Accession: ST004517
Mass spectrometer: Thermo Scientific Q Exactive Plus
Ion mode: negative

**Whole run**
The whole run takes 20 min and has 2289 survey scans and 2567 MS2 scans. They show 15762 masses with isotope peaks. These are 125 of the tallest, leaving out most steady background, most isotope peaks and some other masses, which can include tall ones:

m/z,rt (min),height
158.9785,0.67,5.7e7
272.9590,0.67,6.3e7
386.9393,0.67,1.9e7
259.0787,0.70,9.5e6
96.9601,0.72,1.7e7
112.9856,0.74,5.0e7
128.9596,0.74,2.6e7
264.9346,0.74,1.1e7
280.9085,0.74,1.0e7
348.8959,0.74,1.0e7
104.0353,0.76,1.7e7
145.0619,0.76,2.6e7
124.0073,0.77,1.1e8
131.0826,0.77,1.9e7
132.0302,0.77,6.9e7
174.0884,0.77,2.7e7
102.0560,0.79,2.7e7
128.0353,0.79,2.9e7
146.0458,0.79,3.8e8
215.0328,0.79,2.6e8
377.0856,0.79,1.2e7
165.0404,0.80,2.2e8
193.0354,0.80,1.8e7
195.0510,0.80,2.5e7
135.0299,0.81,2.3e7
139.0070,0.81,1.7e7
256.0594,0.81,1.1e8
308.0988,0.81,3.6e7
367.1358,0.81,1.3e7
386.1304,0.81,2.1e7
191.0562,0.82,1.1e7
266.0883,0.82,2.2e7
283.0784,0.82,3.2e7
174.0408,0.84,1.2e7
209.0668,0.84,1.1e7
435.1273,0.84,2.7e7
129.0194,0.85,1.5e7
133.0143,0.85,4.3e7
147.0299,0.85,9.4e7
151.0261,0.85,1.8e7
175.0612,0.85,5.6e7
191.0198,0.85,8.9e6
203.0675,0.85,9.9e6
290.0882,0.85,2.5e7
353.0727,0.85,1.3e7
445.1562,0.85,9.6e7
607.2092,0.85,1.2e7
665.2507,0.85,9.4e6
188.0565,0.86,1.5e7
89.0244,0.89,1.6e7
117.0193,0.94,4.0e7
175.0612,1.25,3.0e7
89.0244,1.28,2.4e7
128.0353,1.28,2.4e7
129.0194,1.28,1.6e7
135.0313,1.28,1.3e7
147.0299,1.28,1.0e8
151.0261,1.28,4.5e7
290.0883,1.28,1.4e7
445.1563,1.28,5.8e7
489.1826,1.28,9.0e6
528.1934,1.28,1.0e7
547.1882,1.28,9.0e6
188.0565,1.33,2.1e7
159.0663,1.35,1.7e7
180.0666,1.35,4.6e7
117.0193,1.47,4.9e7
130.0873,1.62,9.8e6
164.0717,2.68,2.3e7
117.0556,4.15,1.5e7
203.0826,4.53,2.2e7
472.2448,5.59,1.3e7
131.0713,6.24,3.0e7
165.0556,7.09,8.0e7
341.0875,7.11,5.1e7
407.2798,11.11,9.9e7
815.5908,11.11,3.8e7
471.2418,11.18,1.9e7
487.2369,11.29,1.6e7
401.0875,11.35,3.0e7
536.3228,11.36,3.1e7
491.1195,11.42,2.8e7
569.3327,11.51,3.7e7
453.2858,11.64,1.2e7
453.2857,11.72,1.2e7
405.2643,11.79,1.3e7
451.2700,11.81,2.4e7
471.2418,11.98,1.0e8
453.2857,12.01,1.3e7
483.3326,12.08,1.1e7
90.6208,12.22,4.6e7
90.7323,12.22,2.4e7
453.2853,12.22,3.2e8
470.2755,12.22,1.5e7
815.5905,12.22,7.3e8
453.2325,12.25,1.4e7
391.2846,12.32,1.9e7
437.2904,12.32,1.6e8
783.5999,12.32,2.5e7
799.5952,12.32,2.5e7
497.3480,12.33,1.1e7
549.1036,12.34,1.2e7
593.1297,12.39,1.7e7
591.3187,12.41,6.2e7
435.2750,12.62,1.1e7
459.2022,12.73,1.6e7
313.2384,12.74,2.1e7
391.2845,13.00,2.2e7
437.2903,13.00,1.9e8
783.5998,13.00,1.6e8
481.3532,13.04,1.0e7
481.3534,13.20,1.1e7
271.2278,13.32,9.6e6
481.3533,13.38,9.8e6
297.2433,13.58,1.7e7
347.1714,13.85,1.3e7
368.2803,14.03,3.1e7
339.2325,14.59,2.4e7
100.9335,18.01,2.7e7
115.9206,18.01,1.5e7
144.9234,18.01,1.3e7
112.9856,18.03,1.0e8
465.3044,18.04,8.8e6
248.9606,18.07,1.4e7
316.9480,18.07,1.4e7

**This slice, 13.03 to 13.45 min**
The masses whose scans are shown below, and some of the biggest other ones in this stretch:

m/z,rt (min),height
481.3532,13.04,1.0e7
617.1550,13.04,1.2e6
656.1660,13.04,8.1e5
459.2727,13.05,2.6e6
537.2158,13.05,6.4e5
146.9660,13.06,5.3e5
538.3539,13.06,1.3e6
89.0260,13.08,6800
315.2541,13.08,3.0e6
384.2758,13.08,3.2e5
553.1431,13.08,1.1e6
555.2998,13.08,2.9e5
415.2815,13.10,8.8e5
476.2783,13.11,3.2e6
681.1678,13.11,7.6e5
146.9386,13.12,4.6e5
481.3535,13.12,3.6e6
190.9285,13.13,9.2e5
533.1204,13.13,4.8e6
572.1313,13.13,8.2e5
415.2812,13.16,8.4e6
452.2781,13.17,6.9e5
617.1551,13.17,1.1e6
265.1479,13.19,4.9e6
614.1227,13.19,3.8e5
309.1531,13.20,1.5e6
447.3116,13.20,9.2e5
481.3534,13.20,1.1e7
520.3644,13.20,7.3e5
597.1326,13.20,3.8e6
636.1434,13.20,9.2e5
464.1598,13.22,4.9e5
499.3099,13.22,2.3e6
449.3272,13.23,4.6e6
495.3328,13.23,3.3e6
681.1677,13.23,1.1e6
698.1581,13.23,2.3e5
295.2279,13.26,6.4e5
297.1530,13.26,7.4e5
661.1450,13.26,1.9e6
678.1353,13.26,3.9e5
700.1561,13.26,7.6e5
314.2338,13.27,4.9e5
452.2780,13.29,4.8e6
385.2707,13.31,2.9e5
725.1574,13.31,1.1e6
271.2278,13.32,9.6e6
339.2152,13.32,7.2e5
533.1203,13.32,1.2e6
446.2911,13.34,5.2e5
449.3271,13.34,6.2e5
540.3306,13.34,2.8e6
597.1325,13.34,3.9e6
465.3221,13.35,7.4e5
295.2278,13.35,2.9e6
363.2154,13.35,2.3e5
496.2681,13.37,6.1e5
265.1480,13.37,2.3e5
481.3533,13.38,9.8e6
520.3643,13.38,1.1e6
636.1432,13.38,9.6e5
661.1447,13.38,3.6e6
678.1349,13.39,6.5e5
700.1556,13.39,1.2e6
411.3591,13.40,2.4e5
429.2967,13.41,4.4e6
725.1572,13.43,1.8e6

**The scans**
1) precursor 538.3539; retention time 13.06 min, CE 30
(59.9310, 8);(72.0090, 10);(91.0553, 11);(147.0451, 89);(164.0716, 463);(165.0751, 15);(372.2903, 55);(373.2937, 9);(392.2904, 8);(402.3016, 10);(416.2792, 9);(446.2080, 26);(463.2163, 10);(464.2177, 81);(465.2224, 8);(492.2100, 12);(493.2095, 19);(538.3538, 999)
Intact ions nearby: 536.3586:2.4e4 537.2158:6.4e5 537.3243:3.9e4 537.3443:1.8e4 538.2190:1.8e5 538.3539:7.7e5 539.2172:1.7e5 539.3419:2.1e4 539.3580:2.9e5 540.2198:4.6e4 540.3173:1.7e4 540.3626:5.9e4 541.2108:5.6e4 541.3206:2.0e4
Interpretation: Level 2: Phenylalanine conjugated chenodeoxycholic acid | C33H49NO5 | [M-H]- | CC(CCC(=O)NC(Cc1ccccc1)C(=O)O)C1CCC2C3C(O)CC4CC(O)CCC4(C)C3CCC12C The spectrum does not separate it from Phe-HDCA (CC(CCC(=O)NC(Cc1ccccc1)C(=O)O)C1CCC2C3CC(O)C4CC(O)CCC4(C)C3CCC12C). Class: Steroids and steroid derivatives.
Annotated peaks: 147.0451 C9H7O2- | 164.0716 C9H10NO2- | 372.2903 C24H38NO2- | 402.3016 C25H40NO3- | 416.2792 C25H38NO4- | 538.3538 precursor

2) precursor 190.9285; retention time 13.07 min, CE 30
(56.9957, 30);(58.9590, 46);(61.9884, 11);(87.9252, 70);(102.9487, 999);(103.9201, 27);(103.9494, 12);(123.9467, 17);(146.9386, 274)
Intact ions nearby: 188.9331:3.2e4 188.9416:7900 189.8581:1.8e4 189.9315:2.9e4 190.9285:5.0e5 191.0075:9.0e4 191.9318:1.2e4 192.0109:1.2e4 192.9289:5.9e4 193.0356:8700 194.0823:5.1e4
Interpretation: Reads as inorganic or metal-containing ion. Confidence 0.80.

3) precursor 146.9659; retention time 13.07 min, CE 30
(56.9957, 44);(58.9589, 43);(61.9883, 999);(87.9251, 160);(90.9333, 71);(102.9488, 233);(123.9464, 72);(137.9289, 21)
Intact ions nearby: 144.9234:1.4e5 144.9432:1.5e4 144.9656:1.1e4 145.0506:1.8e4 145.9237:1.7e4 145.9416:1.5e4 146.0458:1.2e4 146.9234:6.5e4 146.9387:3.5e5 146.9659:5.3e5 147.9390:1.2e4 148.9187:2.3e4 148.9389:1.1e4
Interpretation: Reads as inorganic or metal-containing ion. A better scan would help confirm this. Confidence 0.78.

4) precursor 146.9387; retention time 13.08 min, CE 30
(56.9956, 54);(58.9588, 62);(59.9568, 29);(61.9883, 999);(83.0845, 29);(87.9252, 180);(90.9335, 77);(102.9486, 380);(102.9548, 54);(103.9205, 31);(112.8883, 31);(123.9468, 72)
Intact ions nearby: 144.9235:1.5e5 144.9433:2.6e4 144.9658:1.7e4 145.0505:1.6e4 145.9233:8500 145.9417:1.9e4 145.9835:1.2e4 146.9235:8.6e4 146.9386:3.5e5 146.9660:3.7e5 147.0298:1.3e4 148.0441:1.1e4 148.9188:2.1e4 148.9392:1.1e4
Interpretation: Reads as inorganic or metal-containing ion. A better scan would help confirm this. Confidence 0.78. The spectrum may be mixed.

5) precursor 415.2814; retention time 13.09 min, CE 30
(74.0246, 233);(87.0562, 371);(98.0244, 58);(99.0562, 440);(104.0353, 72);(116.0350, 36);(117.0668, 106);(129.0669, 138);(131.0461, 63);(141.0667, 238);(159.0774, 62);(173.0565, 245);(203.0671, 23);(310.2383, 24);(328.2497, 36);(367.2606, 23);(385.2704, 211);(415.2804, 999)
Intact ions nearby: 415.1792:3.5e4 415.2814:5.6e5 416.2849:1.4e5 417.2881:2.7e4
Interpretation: Ion C21H39N2O6-, likely [M-H]- of C21H40N2O6; structure open. Confidence 1.00. Likely class: Carboxylic acids and derivatives.
Ranked candidates for C21H40N2O6 [M-H]-: CCCCCCCCCCCCCC(O)CC(=O)NCC(=O)NC(CO)C(=O)O (in silico): 0.15 | CC(C)CCCCCCCCCCC(O)CC(=O)NCC(=O)NC(CO)C(=O)O (in silico): 0.03 | other: 0.82
Annotated peaks: 74.0246 C2H4NO2- | 87.0562 C3H7N2O- | 98.0244 C4H4NO2- | 99.0562 C4H7N2O- | 104.0353 C3H6NO3- | 116.0350 C4H6NO3- | 117.0668 C4H9N2O2- | 129.0669 C5H9N2O2- | 131.0461 C4H7N2O3- | 141.0667 C6H9N2O2- | 159.0774 C6H11N2O3- | 173.0565 C6H9N2O4- | 203.0671 C7H11N2O5- | 310.2383 C18H32NO3- | 328.2497 C18H34NO4- (loss of C3H5NO2) | 367.2606 C20H35N2O4- (loss of CH4O2) | 385.2704 C20H37N2O5- (loss of CH2O) | 415.2804 precursor

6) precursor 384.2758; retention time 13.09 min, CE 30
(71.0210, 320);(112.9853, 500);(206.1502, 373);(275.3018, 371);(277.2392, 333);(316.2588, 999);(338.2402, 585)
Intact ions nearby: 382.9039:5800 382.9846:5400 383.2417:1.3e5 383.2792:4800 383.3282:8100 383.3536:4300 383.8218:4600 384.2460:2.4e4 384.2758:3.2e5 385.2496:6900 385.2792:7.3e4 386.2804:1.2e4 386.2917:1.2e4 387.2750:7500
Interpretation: Tentative composition C21H38NO5-. Much of the strong signal is not assigned to this ion.

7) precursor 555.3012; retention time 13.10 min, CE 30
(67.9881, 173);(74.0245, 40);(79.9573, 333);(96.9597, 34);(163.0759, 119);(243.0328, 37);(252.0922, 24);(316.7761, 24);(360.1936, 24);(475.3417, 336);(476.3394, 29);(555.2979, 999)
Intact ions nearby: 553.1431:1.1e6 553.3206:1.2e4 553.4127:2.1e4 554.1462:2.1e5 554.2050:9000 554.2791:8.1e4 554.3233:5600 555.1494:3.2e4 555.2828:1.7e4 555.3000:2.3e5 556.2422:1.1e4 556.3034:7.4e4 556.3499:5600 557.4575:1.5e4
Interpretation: Ion C29H47O8S-, likely [M-H]- of C29H48O8S; structure open. Confidence 0.96.
Annotated peaks: 96.9597 HO4S- | 163.0759 C10H11O2- | 243.0328 C10H11O5S- | 475.3417 C29H47O5- (loss of SO3) | 555.2979 precursor

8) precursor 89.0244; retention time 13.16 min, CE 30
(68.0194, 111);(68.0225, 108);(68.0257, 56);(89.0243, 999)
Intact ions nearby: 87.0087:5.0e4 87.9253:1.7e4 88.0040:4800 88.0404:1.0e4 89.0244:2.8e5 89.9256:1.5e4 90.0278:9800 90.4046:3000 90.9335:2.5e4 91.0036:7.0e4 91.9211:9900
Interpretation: Ion formula C3H5O3-; adduct and structure open.

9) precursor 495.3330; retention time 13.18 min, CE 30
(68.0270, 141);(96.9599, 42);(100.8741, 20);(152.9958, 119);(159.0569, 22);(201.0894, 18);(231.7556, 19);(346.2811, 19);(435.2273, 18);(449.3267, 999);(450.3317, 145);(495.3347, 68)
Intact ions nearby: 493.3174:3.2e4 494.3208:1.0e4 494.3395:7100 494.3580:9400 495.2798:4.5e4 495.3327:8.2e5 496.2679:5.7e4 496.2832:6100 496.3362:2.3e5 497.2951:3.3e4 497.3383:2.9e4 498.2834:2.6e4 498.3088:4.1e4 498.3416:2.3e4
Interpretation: Ion formula C28H47O7-; adduct and structure open. Confidence 0.97. Likely class: Steroids and steroid derivatives.
Annotated peaks: 449.3267 C27H45O5- (loss of CH2O2) | 495.3347 precursor

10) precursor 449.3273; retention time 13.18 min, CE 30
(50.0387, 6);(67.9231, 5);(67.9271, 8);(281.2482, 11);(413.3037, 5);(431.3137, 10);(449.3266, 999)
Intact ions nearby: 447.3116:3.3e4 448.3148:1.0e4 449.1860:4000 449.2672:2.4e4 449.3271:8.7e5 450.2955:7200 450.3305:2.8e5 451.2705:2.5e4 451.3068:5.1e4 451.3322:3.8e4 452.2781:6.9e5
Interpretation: Comes out with scan 9, which has this ion among its fragments, so it may be a piece formed before the scan. Going by this scan only: Tentative composition C27H45O5-.

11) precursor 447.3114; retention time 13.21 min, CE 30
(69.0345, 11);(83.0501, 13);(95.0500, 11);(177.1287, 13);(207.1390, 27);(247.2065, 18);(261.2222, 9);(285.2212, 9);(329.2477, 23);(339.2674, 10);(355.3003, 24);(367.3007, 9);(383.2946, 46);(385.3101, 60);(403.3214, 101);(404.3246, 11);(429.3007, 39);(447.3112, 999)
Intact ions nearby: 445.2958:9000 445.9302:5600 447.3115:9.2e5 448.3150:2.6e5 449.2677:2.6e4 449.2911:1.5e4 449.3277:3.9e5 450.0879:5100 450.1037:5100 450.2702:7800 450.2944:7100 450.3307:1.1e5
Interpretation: Ion C27H43O5-, likely [M-H]- of C27H44O5; structure open. Confidence 0.99. Likely class: Steroids and steroid derivatives.
Ranked candidates for C27H44O5 [M-H]-: CC(=CCCC(C)C1CCC2C3C(O)CC4CC(O)CCC4(C)C3CC(O)C12C)C(=O)O: 0.15 | other: 0.85
Annotated peaks: 69.0345 C4H5O- | 83.0501 C5H7O- | 95.0500 C6H7O- | 177.1287 C12H17O- | 207.1390 C13H19O2- | 247.2065 C17H27O- | 261.2222 C18H29O- | 285.2212 C20H29O- | 329.2477 C22H33O2- | 355.3003 C25H39O- (loss of C2H4O4) | 367.3007 C26H39O- (loss of CH4O4) | 383.2946 C26H39O2- (loss of CH2O2 + H2O) | 385.3101 C26H41O2- (loss of CH2O3) | 403.3214 C26H43O3- (loss of CO2) | 429.3007 C27H41O4- (loss of H2O) | 447.3112 precursor

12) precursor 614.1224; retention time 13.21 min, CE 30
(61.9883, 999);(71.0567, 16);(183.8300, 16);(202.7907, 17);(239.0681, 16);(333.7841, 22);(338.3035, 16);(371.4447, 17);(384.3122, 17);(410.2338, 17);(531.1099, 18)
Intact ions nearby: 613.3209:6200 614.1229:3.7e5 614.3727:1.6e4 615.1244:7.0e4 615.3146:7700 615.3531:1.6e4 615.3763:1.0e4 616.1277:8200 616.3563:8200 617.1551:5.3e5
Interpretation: Formula candidates: C32H25NO10P-, score 0.32.

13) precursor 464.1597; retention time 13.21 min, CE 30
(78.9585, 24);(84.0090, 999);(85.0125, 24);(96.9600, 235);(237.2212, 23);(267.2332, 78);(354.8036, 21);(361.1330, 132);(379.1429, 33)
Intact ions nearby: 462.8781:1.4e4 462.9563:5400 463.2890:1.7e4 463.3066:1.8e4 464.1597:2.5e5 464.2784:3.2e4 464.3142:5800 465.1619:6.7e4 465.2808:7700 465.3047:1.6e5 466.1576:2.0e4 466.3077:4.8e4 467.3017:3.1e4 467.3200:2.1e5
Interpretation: Formula C19H31NO10S ([M-H]-), rings plus double bonds: 5. No structure assigned.
Annotated peaks: 84.0090 C3H2NO2- | 96.9600 HO4S- | 361.1330 C16H25O7S-

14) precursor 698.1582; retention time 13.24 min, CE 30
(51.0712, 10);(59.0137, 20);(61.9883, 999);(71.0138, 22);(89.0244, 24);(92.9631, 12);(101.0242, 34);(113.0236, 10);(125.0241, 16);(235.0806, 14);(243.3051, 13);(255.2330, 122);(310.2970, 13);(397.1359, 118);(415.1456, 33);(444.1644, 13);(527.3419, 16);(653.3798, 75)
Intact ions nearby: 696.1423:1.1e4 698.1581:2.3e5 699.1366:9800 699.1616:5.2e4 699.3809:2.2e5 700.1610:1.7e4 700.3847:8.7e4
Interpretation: Formula candidates: C29H32NO19-, score 0.89.

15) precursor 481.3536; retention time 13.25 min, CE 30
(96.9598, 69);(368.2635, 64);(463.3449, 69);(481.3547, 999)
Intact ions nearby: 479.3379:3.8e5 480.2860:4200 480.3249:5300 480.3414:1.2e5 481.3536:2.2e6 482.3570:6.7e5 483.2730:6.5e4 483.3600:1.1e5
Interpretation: Tentative composition C28H49O6-. A better scan would help confirm this.

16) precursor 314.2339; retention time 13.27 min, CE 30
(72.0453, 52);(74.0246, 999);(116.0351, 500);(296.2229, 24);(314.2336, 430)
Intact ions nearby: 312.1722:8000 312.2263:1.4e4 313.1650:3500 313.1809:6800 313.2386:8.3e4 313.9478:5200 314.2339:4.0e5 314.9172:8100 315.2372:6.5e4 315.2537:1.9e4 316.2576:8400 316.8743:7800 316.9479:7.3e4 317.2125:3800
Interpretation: Ion C17H32NO4-, likely [M-H]- of C17H33NO4; structure open. Confidence 0.99. Likely class: Carboxylic acids and derivatives.
Ranked candidates for C17H33NO4 [M-H]-: CCCCCCCCCCCCC(O)CC(=O)NCC(=O)O (in silico): 0.08 | other: 0.92
Annotated peaks: 72.0453 C3H6NO- | 74.0246 C2H4NO2- | 116.0351 C4H6NO3- | 314.2336 precursor

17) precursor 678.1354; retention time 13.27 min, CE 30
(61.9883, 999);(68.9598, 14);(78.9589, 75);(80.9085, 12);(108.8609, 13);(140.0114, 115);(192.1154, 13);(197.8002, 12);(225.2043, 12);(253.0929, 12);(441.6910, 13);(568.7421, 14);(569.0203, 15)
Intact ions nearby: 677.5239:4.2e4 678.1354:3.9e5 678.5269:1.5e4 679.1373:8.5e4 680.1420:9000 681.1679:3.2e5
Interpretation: Formula candidates: C26H34NO16P2-, score 0.72. If C26H34NO16P2-: assigned product ions: 140.0114 C2H7NO4P-, 78.9589 O3P-.

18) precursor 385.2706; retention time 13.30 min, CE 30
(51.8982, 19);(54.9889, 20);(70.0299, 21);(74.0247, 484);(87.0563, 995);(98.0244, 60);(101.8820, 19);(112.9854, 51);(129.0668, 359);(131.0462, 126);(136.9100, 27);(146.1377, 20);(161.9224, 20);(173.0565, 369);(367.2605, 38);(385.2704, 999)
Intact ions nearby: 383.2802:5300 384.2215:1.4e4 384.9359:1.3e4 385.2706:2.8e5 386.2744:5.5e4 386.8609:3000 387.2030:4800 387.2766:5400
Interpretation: Ion C20H37N2O5-, likely [M-H]- of C20H38N2O5; structure open. Confidence 1.00. Likely class: Carboxylic acids and derivatives.
Ranked candidates for C20H38N2O5 [M-H]-: CCCCCCCCCCCCCC(O)CC(=O)NCC(=O)NCC(=O)O (in silico): 0.23 | other: 0.77
Annotated peaks: 74.0247 C2H4NO2- | 87.0563 C3H7N2O- | 98.0244 C4H4NO2- | 129.0668 C5H9N2O2- | 131.0462 C4H7N2O3- | 173.0565 C6H9N2O4- | 385.2704 precursor

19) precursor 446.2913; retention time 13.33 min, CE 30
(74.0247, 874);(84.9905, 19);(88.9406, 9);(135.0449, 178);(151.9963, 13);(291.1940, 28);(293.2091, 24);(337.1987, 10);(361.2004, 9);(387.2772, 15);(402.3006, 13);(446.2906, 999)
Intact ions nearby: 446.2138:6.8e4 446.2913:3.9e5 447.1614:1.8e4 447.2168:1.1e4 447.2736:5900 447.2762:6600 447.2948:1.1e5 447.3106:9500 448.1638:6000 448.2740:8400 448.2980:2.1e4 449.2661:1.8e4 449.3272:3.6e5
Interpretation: Ion C26H40NO5-, likely [M-H]- of C26H41NO5; structure open. Confidence 0.97.
Annotated peaks: 74.0247 C2H4NO2- | 135.0449 C8H7O2- | 446.2906 precursor

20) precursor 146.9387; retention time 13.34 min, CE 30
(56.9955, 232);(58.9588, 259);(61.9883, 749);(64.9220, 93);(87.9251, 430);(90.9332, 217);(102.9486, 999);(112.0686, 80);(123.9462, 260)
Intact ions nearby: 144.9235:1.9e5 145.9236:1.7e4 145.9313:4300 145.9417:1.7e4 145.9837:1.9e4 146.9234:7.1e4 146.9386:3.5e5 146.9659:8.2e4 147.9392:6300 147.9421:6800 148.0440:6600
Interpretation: Reads as inorganic or metal-containing ion. Confidence 0.80.

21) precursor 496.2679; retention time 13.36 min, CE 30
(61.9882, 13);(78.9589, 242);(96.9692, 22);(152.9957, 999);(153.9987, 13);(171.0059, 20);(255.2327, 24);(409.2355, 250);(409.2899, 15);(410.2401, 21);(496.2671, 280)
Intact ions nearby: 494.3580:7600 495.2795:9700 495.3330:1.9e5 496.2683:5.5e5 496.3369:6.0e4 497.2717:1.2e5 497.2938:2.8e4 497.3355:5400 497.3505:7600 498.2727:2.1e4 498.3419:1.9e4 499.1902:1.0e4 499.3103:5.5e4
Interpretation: Lipid LPS 16:0 (C22H44NO9P, [M-H]-), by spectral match. Class: lysophosphatidylserine.
Annotated peaks: 78.9589 O3P- | 96.9692 H2O4P- | 152.9957 C3H6O5P- | 255.2327 C16H31O2- | 409.2355 C19H38O7P- (loss of C3H5NO2) | 496.2671 precursor

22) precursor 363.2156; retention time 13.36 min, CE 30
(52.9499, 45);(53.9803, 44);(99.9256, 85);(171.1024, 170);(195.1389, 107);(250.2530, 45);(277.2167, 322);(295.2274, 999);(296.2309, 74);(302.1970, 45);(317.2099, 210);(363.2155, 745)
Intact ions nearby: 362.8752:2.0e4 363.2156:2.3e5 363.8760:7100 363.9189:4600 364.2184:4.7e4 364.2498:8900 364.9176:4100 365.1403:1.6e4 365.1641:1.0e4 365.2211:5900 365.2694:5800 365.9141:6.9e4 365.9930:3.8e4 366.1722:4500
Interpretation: Ion formula C19H32NaO5-; adduct and structure open. Confidence 0.92. Likely class: Fatty Acyls. This ion alone may not settle the call.
Annotated peaks: 171.1024 C9H15O3- | 195.1389 C12H19O2- | 277.2167 C18H29O2- (loss of CH3NaO3) | 295.2274 C18H31O3- (loss of CHNaO2) | 317.2099 C18H30NaO3- (loss of CH2O2) | 363.2155 precursor

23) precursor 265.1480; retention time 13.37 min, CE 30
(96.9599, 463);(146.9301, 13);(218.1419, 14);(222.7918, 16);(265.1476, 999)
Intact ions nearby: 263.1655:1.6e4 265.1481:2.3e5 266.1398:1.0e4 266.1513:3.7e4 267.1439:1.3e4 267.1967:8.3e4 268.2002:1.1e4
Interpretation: Ion C12H25O4S-, likely [M-H]- of C12H26O4S; structure open. Confidence 0.89. Likely class: Organic sulfuric acids and derivatives.
Annotated peaks: 96.9599 HO4S- | 265.1476 precursor

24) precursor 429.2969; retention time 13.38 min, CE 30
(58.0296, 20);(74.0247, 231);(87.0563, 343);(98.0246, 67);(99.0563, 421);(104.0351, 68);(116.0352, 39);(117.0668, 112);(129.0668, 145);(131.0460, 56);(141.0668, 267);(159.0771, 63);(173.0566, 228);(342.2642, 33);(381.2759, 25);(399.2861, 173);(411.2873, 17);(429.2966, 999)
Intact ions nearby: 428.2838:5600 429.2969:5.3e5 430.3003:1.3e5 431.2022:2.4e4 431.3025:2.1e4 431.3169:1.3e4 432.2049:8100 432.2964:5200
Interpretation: Ion formula C22H41N2O6-; adduct and structure open. Confidence 1.00. Likely class: Carboxylic acids and derivatives.
Annotated peaks: 58.0296 C2H4NO- | 74.0247 C2H4NO2- | 87.0563 C3H7N2O- | 98.0246 C4H4NO2- | 99.0563 C4H7N2O- | 104.0351 C3H6NO3- | 116.0352 C4H6NO3- | 117.0668 C4H9N2O2- | 129.0668 C5H9N2O2- | 131.0460 C4H7N2O3- | 141.0668 C6H9N2O2- | 159.0771 C6H11N2O3- | 173.0566 C6H9N2O4- | 342.2642 C19H36NO4- (loss of C3H5NO2) | 381.2759 C21H37N2O4- (loss of CH4O2) | 399.2861 C21H39N2O5- (loss of CH2O) | 429.2966 precursor

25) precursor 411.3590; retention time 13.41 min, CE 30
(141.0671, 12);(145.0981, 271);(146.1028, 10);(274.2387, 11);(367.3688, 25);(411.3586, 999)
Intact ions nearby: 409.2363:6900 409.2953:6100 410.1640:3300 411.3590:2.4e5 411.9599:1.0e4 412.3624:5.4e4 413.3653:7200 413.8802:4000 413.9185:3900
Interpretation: Ion C24H47N2O3-, likely [M-H]- of C24H48N2O3; structure open. Confidence 0.99. Likely class: Carboxylic acids and derivatives.
Ranked candidates for C24H48N2O3 [M-H]-: 2-amino-6-(octadecanoylamino)hexanoic acid, CCCCCCCCCCCCCCCCCC(=O)NCCCCC(N)C(=O)O: 0.22 | Lys-C18:0, CCCCCCCCCCCCCCCCCC(=O)NC(CCCCN)C(=O)O: 0.19 | other: 0.59
Annotated peaks: 141.0671 C6H9N2O2- | 145.0981 C6H13N2O2- | 367.3688 C23H47N2O- (loss of CO2) | 411.3586 precursor

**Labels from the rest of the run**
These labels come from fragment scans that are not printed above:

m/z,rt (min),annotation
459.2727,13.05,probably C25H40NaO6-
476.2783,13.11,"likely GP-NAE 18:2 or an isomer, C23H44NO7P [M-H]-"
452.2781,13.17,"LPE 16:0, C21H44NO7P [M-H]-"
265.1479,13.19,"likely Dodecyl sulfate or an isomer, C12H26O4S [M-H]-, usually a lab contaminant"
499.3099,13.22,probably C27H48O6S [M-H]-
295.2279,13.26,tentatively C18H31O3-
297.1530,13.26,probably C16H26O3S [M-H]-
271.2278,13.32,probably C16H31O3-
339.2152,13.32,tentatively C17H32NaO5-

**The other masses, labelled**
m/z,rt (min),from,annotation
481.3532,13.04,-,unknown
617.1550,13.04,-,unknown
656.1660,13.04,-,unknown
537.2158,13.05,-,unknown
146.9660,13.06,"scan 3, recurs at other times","probably an inorganic or metal-containing ion (perhaps background, or a peak's tail)"
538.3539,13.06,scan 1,"putatively Phenylalanine conjugated chenodeoxycholic acid or an isomer, C33H49NO5 [M-H]-"
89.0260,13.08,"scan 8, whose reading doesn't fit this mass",unknown
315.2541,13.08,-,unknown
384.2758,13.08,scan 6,tentatively C21H38NO5- (the spectrum may be mixed)
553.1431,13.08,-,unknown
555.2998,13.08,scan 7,probably C29H48O8S [M-H]-
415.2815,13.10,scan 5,probably C21H40N2O6 [M-H]-
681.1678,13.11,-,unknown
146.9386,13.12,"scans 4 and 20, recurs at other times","probably an inorganic or metal-containing ion (perhaps background, or a peak's tail)"
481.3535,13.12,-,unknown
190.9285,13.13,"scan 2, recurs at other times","probably an inorganic or metal-containing ion (perhaps background, or a peak's tail)"
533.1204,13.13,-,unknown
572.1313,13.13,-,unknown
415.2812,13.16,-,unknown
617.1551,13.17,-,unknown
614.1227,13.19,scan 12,unknown
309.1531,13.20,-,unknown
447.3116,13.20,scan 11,probably C27H44O5 [M-H]-
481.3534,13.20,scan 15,tentatively C28H49O6-
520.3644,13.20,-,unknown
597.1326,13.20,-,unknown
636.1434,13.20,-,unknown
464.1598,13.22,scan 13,probably C19H31NO10S [M-H]-
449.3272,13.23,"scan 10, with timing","C27H45O5-, probably an in-source fragment of the molecule that gives 495.3328 (C28H47O7-)"
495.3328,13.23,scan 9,C28H47O7-
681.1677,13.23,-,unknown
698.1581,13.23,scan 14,unknown
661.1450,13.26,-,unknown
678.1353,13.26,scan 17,unknown
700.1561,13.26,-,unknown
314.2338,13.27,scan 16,probably C17H33NO4 [M-H]-
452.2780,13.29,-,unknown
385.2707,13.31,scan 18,probably C20H38N2O5 [M-H]-
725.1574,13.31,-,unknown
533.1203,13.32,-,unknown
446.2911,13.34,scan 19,probably C26H41NO5 [M-H]-
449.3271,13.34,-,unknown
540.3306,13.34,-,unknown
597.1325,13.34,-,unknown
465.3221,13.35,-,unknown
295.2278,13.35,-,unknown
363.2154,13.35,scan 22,probably C19H32NaO5-
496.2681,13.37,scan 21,"putatively LPS 16:0, C22H44NO9P [M-H]-"
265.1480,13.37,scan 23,probably C12H26O4S [M-H]-
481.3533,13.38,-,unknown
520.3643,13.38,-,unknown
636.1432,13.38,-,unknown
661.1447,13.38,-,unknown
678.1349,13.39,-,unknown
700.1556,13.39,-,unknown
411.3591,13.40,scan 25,probably C24H48N2O3 [M-H]-
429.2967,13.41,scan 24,C22H41N2O6-
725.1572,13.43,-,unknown